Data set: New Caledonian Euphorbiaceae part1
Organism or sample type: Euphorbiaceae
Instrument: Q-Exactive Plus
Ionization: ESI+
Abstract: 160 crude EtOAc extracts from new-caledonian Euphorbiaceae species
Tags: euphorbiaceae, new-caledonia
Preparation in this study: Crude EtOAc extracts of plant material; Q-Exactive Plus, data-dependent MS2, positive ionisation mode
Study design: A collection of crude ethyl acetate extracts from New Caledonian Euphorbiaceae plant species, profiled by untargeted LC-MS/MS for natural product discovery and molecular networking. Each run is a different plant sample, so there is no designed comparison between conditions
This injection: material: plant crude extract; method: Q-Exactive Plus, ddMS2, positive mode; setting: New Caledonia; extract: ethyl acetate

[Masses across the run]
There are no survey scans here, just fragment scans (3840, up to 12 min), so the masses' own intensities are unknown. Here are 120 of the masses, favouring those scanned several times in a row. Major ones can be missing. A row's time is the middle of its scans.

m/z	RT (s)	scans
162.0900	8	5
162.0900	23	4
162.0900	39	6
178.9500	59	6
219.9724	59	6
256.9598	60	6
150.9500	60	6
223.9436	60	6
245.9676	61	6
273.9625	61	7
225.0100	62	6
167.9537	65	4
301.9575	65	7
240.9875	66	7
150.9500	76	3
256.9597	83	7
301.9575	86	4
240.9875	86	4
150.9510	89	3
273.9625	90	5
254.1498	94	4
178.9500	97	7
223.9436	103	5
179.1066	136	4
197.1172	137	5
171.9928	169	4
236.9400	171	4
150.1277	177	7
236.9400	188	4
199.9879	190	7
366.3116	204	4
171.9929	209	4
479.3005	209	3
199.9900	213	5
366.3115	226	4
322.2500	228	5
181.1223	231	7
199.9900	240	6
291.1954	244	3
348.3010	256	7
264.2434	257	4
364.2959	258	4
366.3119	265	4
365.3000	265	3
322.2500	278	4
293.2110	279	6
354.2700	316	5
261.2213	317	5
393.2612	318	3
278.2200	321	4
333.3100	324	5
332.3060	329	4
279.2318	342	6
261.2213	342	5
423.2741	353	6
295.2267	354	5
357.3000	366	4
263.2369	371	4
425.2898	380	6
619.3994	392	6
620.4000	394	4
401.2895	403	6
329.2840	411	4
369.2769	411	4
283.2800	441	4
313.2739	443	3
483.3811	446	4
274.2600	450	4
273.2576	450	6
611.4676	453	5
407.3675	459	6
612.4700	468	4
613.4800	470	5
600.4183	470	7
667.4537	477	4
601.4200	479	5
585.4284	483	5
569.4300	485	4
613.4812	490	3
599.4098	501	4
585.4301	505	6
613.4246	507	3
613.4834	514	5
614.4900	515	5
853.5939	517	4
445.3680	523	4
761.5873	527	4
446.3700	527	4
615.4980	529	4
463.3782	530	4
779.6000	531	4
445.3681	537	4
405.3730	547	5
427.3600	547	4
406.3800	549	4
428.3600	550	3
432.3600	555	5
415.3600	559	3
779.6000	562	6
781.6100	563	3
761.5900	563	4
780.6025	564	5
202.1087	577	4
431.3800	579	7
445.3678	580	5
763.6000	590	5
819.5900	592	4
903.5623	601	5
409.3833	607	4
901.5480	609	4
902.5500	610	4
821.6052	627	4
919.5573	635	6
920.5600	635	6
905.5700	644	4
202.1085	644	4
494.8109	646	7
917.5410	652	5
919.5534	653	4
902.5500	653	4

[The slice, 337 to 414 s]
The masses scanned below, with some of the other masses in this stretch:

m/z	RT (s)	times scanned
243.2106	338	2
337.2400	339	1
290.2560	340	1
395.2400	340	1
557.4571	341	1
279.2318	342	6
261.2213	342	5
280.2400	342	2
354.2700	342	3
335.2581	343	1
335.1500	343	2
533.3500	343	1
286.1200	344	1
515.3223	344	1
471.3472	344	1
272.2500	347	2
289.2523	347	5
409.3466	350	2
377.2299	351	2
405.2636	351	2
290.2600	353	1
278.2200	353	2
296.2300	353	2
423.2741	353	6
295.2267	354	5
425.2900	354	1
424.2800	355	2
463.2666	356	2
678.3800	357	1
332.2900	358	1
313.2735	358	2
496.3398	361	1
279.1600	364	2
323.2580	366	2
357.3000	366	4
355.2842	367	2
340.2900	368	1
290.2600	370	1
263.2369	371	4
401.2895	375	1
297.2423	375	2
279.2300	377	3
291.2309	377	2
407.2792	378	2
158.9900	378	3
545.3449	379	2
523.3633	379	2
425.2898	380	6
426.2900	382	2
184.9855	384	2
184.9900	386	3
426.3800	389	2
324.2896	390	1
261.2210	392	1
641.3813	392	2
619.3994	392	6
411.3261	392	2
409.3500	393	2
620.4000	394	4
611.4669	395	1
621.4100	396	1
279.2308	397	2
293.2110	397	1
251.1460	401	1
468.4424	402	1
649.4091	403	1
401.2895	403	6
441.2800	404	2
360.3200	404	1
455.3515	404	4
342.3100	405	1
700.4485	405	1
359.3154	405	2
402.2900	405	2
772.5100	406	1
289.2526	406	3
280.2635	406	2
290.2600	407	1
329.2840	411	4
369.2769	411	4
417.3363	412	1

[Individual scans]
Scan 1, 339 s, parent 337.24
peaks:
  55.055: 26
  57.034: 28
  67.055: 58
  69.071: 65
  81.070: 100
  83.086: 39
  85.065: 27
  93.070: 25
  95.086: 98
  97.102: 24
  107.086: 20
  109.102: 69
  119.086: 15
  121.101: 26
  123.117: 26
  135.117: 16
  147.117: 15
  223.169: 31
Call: By mass alone: 119.086 C9H11+, 109.102 C8H13+, 107.086 C8H11+, 97.102 C7H13+, 95.086 C7H11+, 93.070 C7H9+, 85.065 C5H9O+, 83.086 C6H11+, 81.070 C6H9+, 69.071 C5H9+, 67.055 C5H7+. No formula scored well. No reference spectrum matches.

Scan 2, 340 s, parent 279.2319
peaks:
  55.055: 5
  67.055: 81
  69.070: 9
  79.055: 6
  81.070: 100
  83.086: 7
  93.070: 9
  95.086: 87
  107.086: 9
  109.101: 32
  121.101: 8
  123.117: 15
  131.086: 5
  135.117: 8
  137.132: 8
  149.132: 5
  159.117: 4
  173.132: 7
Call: Lipid FA 18:3 (C18H30O2, [M+H]+), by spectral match.
Assigned peaks:
149.132: C11H17+ (C7H14O2 lost)
137.132: C10H17+ (C8H14O2 lost)
131.086: C10H11+
109.101: C8H13+ (C10H18O2 lost)
107.086: C8H11+ (C10H20O2 lost)
95.086: C7H11+ (C11H20O2 lost)
93.070: C7H9+ (C11H22O2 lost)
83.086: C6H11+ (C12H20O2 lost)
81.070: C6H9+ (C12H22O2 lost)
79.055: C6H7+
69.070: C5H9+
67.055: C5H7+
55.055: C4H7+

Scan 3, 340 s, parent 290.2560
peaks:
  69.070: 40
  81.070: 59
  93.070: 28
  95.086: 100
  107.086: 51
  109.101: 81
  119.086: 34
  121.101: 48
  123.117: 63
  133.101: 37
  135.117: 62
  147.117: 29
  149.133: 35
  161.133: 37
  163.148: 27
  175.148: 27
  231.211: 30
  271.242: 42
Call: Tentative composition C20H33O+. What was isolated is the M+1 isotope of that ion.

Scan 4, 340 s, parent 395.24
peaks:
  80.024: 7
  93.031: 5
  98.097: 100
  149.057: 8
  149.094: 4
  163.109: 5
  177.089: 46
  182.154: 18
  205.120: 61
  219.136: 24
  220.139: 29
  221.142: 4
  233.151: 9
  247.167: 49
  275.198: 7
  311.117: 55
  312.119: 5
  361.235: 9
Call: By mass alone: 98.097 C6H12N+, 80.024 C3H2N3+. No formula scored well. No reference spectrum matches.

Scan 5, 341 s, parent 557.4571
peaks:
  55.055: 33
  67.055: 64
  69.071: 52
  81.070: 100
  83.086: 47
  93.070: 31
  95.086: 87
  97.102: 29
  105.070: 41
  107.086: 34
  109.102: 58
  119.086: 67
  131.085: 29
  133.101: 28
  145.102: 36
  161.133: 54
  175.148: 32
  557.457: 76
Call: Comes out with scan 2, and together they fit one molecule, C18H30O2, as [M+H]+ there and [2M+H]+ here. Going by this scan only: By mass alone: 161.133 C12H17+, 131.085 C10H11+, 119.086 C9H11+, 109.102 C8H13+, 107.086 C8H11+, 105.070 C8H9+, 97.102 C7H13+, 95.086 C7H11+, 93.070 C7H9+, 83.086 C6H11+, 81.070 C6H9+, 69.071 C5H9+, 67.055 C5H7+. No formula scored well. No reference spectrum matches.

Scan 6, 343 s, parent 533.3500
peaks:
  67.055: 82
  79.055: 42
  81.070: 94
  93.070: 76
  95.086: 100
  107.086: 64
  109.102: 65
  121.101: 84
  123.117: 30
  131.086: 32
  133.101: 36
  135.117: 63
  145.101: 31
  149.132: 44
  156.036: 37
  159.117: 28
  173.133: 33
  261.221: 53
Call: By mass alone: 173.133 C13H17+, 159.117 C12H15+, 149.132 C11H17+, 131.086 C10H11+, 109.102 C8H13+, 107.086 C8H11+, 95.086 C7H11+, 93.070 C7H9+, 81.070 C6H9+, 79.055 C6H7+, 67.055 C5H7+. No formula scored well. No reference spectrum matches.

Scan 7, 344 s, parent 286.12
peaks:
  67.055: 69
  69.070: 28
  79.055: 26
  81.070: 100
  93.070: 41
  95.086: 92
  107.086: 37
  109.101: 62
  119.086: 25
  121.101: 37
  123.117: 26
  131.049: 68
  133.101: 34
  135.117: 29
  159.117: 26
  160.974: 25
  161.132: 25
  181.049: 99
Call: By mass alone: 161.132 C12H17+, 159.117 C12H15+, 119.086 C9H11+, 109.101 C8H13+, 107.086 C8H11+, 95.086 C7H11+, 93.070 C7H9+, 81.070 C6H9+, 79.055 C6H7+, 69.070 C5H9+, 67.055 C5H7+. No formula scored well. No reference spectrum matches.

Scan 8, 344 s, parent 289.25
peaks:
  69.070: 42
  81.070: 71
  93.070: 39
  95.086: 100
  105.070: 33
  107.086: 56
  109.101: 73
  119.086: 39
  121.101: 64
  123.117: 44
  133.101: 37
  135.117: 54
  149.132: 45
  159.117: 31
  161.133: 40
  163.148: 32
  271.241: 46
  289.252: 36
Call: By mass alone: 109.101 C8H13+, 95.086 C7H11+, 81.070 C6H9+, 69.070 C5H9+. No formula scored well. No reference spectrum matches.

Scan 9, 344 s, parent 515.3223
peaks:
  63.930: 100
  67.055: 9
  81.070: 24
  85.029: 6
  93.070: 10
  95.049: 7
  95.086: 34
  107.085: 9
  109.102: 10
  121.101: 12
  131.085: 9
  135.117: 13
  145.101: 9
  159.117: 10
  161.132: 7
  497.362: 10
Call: By mass alone: 161.132 C12H17+, 159.117 C12H15+, 131.085 C10H11+, 109.102 C8H13+, 107.085 C8H11+, 95.086 C7H11+, 95.049 C6H7O+, 93.070 C7H9+, 85.029 C4H5O2+, 81.070 C6H9+, 67.055 C5H7+. No formula scored well. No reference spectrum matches.

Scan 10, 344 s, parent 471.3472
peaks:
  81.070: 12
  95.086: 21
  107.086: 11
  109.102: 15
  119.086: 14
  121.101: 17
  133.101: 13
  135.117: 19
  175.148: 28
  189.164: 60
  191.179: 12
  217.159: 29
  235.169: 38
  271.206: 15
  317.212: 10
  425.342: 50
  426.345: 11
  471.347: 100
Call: Level 3: C30H46O4 | [M+H]+ | enoxolone or isomer | CC1(C(=O)O)CCC2(C)CCC3(C)C(=CC(=O)C4C5(C)CCC(O)C(C)(C)C5CCC43C)C2C1 The spectrum does not separate it from CC1(C(=O)O)CCC2(C)CCC3(C)C(=C2C1)CC(=O)C1C2(C)CCC(O)C(C)(C)C2CCC13C.
Assigned peaks:
471.347: precursor
425.342: C29H45O2+ (CH2O2 lost)
317.212: C20H29O3+ (C10H18O lost)
271.206: C19H27O+
235.169: C15H23O2+
217.159: C15H21O+
191.179: C14H23+
189.164: C14H21+
175.148: C13H19+
119.086: C9H11+
109.102: C8H13+
107.086: C8H11+
95.086: C7H11+
81.070: C6H9+

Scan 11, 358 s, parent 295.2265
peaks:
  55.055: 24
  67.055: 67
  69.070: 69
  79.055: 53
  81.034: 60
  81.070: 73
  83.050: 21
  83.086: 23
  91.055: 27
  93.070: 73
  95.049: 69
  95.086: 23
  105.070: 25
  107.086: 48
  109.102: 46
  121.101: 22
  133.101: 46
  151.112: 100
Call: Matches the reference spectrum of FA 18:3;O: C18H30O3, ion [M+H]+.
Assigned peaks:
151.112: C10H15O+ (C8H16O2 lost)
109.102: C8H13+ (C10H18O3 lost)
107.086: C8H11+ (C10H20O3 lost)
105.070: C8H9+ (C10H22O3 lost)
95.086: C7H11+
95.049: C6H7O+
93.070: C7H9+
91.055: C7H7+
83.086: C6H11+
83.050: C5H7O+
81.070: C6H9+
81.034: C5H5O+
79.055: C6H7+
69.070: C5H9+
67.055: C5H7+
55.055: C4H7+

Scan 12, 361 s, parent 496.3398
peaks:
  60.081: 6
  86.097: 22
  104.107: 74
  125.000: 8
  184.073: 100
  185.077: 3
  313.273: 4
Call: Fragments are those of a lysophosphatidylcholine. Mass fits LPC 16:0, C24H50NO7P, as [M+H]+.
Assigned peaks:
184.073: C5H15NO4P+
125.000: C2H6O4P+
104.107: C5H14NO+
86.097: C5H12N+
60.081: C3H10N+

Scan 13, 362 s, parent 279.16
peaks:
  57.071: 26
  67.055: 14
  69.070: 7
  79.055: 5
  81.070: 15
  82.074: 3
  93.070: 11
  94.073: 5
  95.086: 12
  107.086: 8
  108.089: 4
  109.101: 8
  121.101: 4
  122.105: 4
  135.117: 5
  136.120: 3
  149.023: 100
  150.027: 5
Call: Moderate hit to Dibutyl phthalate, CCCCOC(=O)c1ccccc1C(=O)OCCCC; C16H22O4 as [M+H]+. The formula is firmer than the structure.
Assigned peaks:
149.023: C8H5O3+ (C8H18O lost)
109.101: C8H13+ (C8H10O4 lost)
95.086: C7H11+ (C9H12O4 lost)
81.070: C6H9+ (C10H14O4 lost)
79.055: C6H7+
69.070: C5H9+
67.055: C5H7+
57.071: C4H9+

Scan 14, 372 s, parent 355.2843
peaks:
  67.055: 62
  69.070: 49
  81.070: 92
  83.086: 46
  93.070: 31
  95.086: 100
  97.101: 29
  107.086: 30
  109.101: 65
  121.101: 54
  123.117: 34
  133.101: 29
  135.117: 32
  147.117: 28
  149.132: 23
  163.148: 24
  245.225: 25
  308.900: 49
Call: C21H38O4, [M+H]+: MG 18:2 or an isomer (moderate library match).
Assigned peaks:
163.148: C12H19+ (C9H20O4 lost)
149.132: C11H17+
109.101: C8H13+
107.086: C8H11+
97.101: C7H13+
95.086: C7H11+
93.070: C7H9+
83.086: C6H11+
81.070: C6H9+

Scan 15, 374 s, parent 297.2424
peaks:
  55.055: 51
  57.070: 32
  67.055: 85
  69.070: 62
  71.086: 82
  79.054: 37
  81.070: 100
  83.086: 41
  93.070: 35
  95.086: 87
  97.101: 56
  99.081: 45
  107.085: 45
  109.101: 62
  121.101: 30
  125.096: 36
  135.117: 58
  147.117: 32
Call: FA 18:2;O, C18H32O3, [M+H]+ (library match). The places of the oxygens and of any double bond are not determined.
Assigned peaks:
125.096: C8H13O+ (C10H20O2 lost)
109.101: C8H13+ (C10H20O3 lost)
107.085: C8H11+ (C10H22O3 lost)
99.081: C6H11O+ (C12H22O2 lost)
97.101: C7H13+
95.086: C7H11+
93.070: C7H9+
83.086: C6H11+
81.070: C6H9+
79.054: C6H7+
71.086: C5H11+
69.070: C5H9+
67.055: C5H7+
57.070: C4H9+
55.055: C4H7+

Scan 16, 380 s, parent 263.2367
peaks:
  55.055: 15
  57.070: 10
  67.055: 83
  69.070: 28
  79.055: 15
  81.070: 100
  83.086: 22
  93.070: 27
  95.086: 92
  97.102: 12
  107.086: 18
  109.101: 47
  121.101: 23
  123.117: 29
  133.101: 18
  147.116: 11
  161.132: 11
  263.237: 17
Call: C18H32O2, seen as [M+H-H2O]+: FA 18:2. Double-bond position and branching are not determined.
Assigned peaks:
263.237: precursor
161.132: C12H17+ (C6H14O lost)
109.101: C8H13+ (C10H18O lost)
107.086: C8H11+ (C10H20O lost)
97.102: C7H13+ (C11H18O lost)
95.086: C7H11+ (C11H20O lost)
93.070: C7H9+ (C11H22O lost)
83.086: C6H11+ (C12H20O lost)
81.070: C6H9+ (C12H22O lost)
79.055: C6H7+ (C12H24O lost)
69.070: C5H9+ (C13H22O lost)
67.055: C5H7+ (C13H24O lost)
57.070: C4H9+
55.055: C4H7+

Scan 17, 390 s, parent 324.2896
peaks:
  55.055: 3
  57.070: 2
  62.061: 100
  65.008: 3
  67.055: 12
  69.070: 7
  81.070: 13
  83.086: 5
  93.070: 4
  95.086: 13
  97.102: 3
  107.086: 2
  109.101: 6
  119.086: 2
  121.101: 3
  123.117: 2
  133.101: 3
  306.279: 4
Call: NAE 18:2, C20H37NO2, [M+H]+ (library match). The chain is known only by its carbons and double bonds.
Assigned peaks:
306.279: C20H36NO+ (H2O lost)
119.086: C9H11+
109.101: C8H13+
107.086: C8H11+
97.102: C7H13+
95.086: C7H11+
93.070: C7H9+
83.086: C6H11+
81.070: C6H9+
69.070: C5H9+
67.055: C5H7+
62.061: C2H8NO+
57.070: C4H9+
55.055: C4H7+

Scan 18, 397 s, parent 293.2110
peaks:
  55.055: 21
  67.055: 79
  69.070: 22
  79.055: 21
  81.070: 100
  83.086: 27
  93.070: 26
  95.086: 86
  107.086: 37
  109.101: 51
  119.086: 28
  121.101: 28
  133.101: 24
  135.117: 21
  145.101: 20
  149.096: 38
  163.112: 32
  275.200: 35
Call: [M+H-2H2O]+ of FA 18:2;O3, C18H32O5; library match, given at the level the spectrum supports.
Assigned peaks:
275.200: C18H27O2+ (H2O lost)
163.112: C11H15O+ (C7H14O2 lost)
149.096: C10H13O+ (C8H16O2 lost)
119.086: C9H11+ (C9H18O3 lost)
109.101: C8H13+ (C10H16O3 lost)
107.086: C8H11+ (C10H18O3 lost)
95.086: C7H11+ (C11H18O3 lost)
93.070: C7H9+
83.086: C6H11+
81.070: C6H9+
79.055: C6H7+
69.070: C5H9+
67.055: C5H7+
55.055: C4H7+

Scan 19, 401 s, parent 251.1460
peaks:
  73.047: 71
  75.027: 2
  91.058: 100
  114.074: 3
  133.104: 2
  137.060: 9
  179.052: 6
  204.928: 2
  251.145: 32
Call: Likely metal adduct ion.

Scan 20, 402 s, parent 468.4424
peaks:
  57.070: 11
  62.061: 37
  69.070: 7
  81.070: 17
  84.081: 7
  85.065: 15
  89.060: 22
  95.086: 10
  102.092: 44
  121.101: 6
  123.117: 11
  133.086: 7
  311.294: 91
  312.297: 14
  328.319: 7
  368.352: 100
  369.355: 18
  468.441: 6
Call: By mass alone: 102.092 C5H12NO+, 95.086 C7H11+, 89.060 C4H9O2+, 85.065 C5H9O+, 84.081 C5H10N+, 81.070 C6H9+, 69.070 C5H9+, 62.061 C2H8NO+, 57.070 C4H9+. Possible markers: 89.060 (polyethylene glycol unit). No formula scored well. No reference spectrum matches.

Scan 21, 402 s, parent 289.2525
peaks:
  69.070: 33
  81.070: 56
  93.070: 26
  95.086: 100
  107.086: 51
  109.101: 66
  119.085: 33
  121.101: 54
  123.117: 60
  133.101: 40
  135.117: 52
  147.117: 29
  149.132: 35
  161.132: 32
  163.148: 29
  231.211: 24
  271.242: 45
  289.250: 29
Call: [M+H-H2O]+ of FA 20:3, C20H34O2; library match, given at the level the spectrum supports. The chain is known only by its carbons and double bonds.
Assigned peaks:
289.250: precursor
271.242: C20H31+ (H2O lost)
163.148: C12H19+ (C8H14O lost)
161.132: C12H17+ (C8H16O lost)
149.132: C11H17+ (C9H16O lost)
119.085: C9H11+ (C11H22O lost)
109.101: C8H13+ (C12H20O lost)
107.086: C8H11+ (C12H22O lost)
95.086: C7H11+ (C13H22O lost)
93.070: C7H9+ (C13H24O lost)
81.070: C6H9+
69.070: C5H9+

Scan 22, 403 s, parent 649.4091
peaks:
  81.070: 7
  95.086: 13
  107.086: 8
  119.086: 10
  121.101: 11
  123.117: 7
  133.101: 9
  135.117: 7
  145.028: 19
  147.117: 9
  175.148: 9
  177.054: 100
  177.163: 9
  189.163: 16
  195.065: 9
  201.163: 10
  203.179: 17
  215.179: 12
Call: By mass alone: 119.086 C9H11+, 107.086 C8H11+, 95.086 C7H11+, 81.070 C6H9+. No formula scored well. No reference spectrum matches.

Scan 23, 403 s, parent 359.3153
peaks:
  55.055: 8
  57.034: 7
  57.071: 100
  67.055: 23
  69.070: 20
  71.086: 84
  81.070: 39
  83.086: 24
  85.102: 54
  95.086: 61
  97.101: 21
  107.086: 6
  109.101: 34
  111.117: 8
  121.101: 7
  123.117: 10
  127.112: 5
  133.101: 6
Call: C21H42O4, seen as [M+H]+: MG 18:0.
Assigned peaks:
111.117: C8H15+
109.101: C8H13+
107.086: C8H11+
97.101: C7H13+
95.086: C7H11+
85.102: C6H13+
83.086: C6H11+
81.070: C6H9+
71.086: C5H11+
69.070: C5H9+
67.055: C5H7+
57.071: C4H9+
57.034: C3H5O+
55.055: C4H7+

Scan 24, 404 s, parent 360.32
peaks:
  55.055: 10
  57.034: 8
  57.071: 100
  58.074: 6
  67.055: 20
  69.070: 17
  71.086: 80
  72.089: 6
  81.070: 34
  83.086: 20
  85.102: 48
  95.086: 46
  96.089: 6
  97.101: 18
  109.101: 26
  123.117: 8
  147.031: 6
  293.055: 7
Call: A weak lead: MG 18:0, C21H42O4, [M+H]+. What was isolated is the M+1 isotope of that ion.

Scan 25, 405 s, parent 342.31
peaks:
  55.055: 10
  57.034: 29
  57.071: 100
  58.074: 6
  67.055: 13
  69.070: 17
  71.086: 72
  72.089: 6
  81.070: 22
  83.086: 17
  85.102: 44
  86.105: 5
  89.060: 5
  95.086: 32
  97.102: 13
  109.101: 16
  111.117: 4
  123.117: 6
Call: By mass alone: 109.101 C8H13+, 97.102 C7H13+, 95.086 C7H11+, 85.102 C6H13+, 83.086 C6H11+, 81.070 C6H9+, 71.086 C5H11+, 69.070 C5H9+, 67.055 C5H7+, 55.055 C4H7+. No formula scored well. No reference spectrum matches.

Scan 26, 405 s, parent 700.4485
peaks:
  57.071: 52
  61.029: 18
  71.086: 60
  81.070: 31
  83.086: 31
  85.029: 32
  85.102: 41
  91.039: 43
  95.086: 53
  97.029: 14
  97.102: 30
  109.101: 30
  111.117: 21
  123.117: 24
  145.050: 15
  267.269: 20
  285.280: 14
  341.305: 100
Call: By mass alone: 111.117 C8H15+, 109.101 C8H13+, 97.102 C7H13+, 97.029 C5H5O2+, 95.086 C7H11+, 91.039 C3H7O3+, 85.102 C6H13+, 85.029 C4H5O2+, 83.086 C6H11+, 81.070 C6H9+, 71.086 C5H11+, 57.071 C4H9+. No formula scored well. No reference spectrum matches.

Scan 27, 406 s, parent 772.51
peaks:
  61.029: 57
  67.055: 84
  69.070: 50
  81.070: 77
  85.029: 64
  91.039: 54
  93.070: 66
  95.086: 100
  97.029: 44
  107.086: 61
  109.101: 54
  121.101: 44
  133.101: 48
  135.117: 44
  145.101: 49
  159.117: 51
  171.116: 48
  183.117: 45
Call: By mass alone: 171.116 C13H15+, 159.117 C12H15+, 109.101 C8H13+, 107.086 C8H11+, 97.029 C5H5O2+, 95.086 C7H11+, 93.070 C7H9+, 91.039 C3H7O3+, 85.029 C4H5O2+, 81.070 C6H9+, 69.070 C5H9+, 67.055 C5H7+. No formula scored well. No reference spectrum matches.

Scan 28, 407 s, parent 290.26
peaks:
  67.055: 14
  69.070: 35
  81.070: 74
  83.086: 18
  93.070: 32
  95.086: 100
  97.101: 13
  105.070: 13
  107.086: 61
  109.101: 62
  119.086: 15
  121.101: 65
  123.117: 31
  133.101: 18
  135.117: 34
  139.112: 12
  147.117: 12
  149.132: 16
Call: By mass alone: 149.132 C11H17+, 119.086 C9H11+, 109.101 C8H13+, 107.086 C8H11+, 105.070 C8H9+, 97.101 C7H13+, 95.086 C7H11+, 93.070 C7H9+, 83.086 C6H11+, 81.070 C6H9+, 69.070 C5H9+, 67.055 C5H7+. No formula scored well. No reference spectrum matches.

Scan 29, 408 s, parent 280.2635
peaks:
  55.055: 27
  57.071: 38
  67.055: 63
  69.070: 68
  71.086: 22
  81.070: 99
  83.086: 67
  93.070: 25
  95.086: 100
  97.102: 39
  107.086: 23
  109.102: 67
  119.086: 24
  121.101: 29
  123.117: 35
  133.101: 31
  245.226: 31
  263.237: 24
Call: By mass alone: 109.102 C8H13+, 107.086 C8H11+, 97.102 C7H13+, 95.086 C7H11+, 93.070 C7H9+, 83.086 C6H11+, 81.070 C6H9+, 71.086 C5H11+, 69.070 C5H9+, 67.055 C5H7+, 57.071 C4H9+, 55.055 C4H7+. No formula scored well. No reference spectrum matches.

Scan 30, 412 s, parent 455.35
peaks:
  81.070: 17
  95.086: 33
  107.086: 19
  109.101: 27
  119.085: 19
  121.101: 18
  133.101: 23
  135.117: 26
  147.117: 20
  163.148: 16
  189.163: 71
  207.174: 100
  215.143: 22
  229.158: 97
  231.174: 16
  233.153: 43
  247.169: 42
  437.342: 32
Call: C30H46O3, [M+H]+: 3-Hydroxy-11-ursen-28,13-olide or an isomer (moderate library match). CC1CCC23CCC4(C)C5(C)CCC6C(C)(C)C(O)CCC6(C)C5C=CC4(OC2=O)C3C1C The spectrum does not separate it from CC(=CCCC(C)C1CCC2(C)C3=CCC4C(C)(C)C(=O)CCC4(C)C3CCC12C)C(=O)O.
Assigned peaks:
437.342: C30H45O2+ (H2O lost)
247.169: C16H23O2+
229.158: C16H21O+
207.174: C14H23O+
189.163: C14H21+
163.148: C12H19+
119.085: C9H11+
109.101: C8H13+
107.086: C8H11+
95.086: C7H11+
81.070: C6H9+

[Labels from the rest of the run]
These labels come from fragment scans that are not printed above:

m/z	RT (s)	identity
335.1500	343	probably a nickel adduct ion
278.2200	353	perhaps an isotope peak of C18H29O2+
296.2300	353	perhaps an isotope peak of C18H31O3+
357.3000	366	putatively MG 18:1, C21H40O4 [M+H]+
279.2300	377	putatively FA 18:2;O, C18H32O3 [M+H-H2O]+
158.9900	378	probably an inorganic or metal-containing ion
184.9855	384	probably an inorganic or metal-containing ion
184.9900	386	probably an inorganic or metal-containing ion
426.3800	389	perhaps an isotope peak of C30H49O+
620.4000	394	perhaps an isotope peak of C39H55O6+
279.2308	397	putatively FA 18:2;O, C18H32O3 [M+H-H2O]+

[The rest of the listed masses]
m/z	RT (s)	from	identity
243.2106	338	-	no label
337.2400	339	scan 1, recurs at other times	no label (perhaps background, or a peak's tail)
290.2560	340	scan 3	perhaps an isotope peak of C20H33O+
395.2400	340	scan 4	no label
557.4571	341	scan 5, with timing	probably [2M+H]+ of the molecule that gives 279.2318 (putatively FA 18:3)
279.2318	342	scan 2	putatively FA 18:3, C18H30O2 [M+H]+
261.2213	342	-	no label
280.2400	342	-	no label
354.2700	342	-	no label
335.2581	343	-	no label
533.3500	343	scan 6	no label
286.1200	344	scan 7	no label
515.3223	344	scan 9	no label
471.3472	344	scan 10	tentatively enoxolone or an isomer, C30H46O4 [M+H]+
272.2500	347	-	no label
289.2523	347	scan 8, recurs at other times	no label (perhaps background, or a peak's tail)
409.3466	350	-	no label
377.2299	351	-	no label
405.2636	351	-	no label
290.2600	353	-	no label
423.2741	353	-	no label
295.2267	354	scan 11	putatively FA 18:3;O, C18H30O3 [M+H]+
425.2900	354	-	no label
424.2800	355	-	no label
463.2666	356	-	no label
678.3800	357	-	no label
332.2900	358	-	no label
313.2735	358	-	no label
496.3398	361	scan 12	LPC 16:0, C24H50NO7P [M+H]+
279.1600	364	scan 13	tentatively Dibutyl phthalate or an isomer, C16H22O4 [M+H]+, usually a lab contaminant
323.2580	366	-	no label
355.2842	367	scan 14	tentatively MG 18:2 or an isomer, C21H38O4 [M+H]+
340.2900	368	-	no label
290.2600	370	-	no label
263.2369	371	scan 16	putatively FA 18:2, C18H32O2 [M+H-H2O]+
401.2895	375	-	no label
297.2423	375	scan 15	putatively FA 18:2;O, C18H32O3 [M+H]+
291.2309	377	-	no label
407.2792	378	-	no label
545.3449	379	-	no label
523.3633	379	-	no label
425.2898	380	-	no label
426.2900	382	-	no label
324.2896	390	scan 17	putatively NAE 18:2, C20H37NO2 [M+H]+
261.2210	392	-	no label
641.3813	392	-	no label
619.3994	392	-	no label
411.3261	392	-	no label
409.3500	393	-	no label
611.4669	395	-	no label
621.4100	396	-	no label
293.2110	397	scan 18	putatively FA 18:2;O3, C18H32O5 [M+H-2H2O]+
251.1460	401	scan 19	probably a metal adduct ion
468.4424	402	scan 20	no label
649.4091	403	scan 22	no label
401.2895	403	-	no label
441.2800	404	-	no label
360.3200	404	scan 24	perhaps an isotope peak of C21H43O4+
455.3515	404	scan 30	tentatively 3-Hydroxy-11-ursen-28,13-olide or an isomer, C30H46O3 [M+H]+
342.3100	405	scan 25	no label
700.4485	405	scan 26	no label
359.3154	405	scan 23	putatively MG 18:0, C21H42O4 [M+H]+
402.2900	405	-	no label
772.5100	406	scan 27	no label
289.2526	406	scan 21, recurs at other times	putatively FA 20:3, C20H34O2 [M+H-H2O]+ (perhaps background, or a peak's tail)
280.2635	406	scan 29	no label
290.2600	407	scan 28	no label
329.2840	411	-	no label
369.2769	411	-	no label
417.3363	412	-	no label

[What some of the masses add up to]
- At 342 s, 2 masses probably come from one molecule, putatively FA 18:3 (C18H30O2): 279.2318 [M+H]+ and 557.4571 [2M+H]+.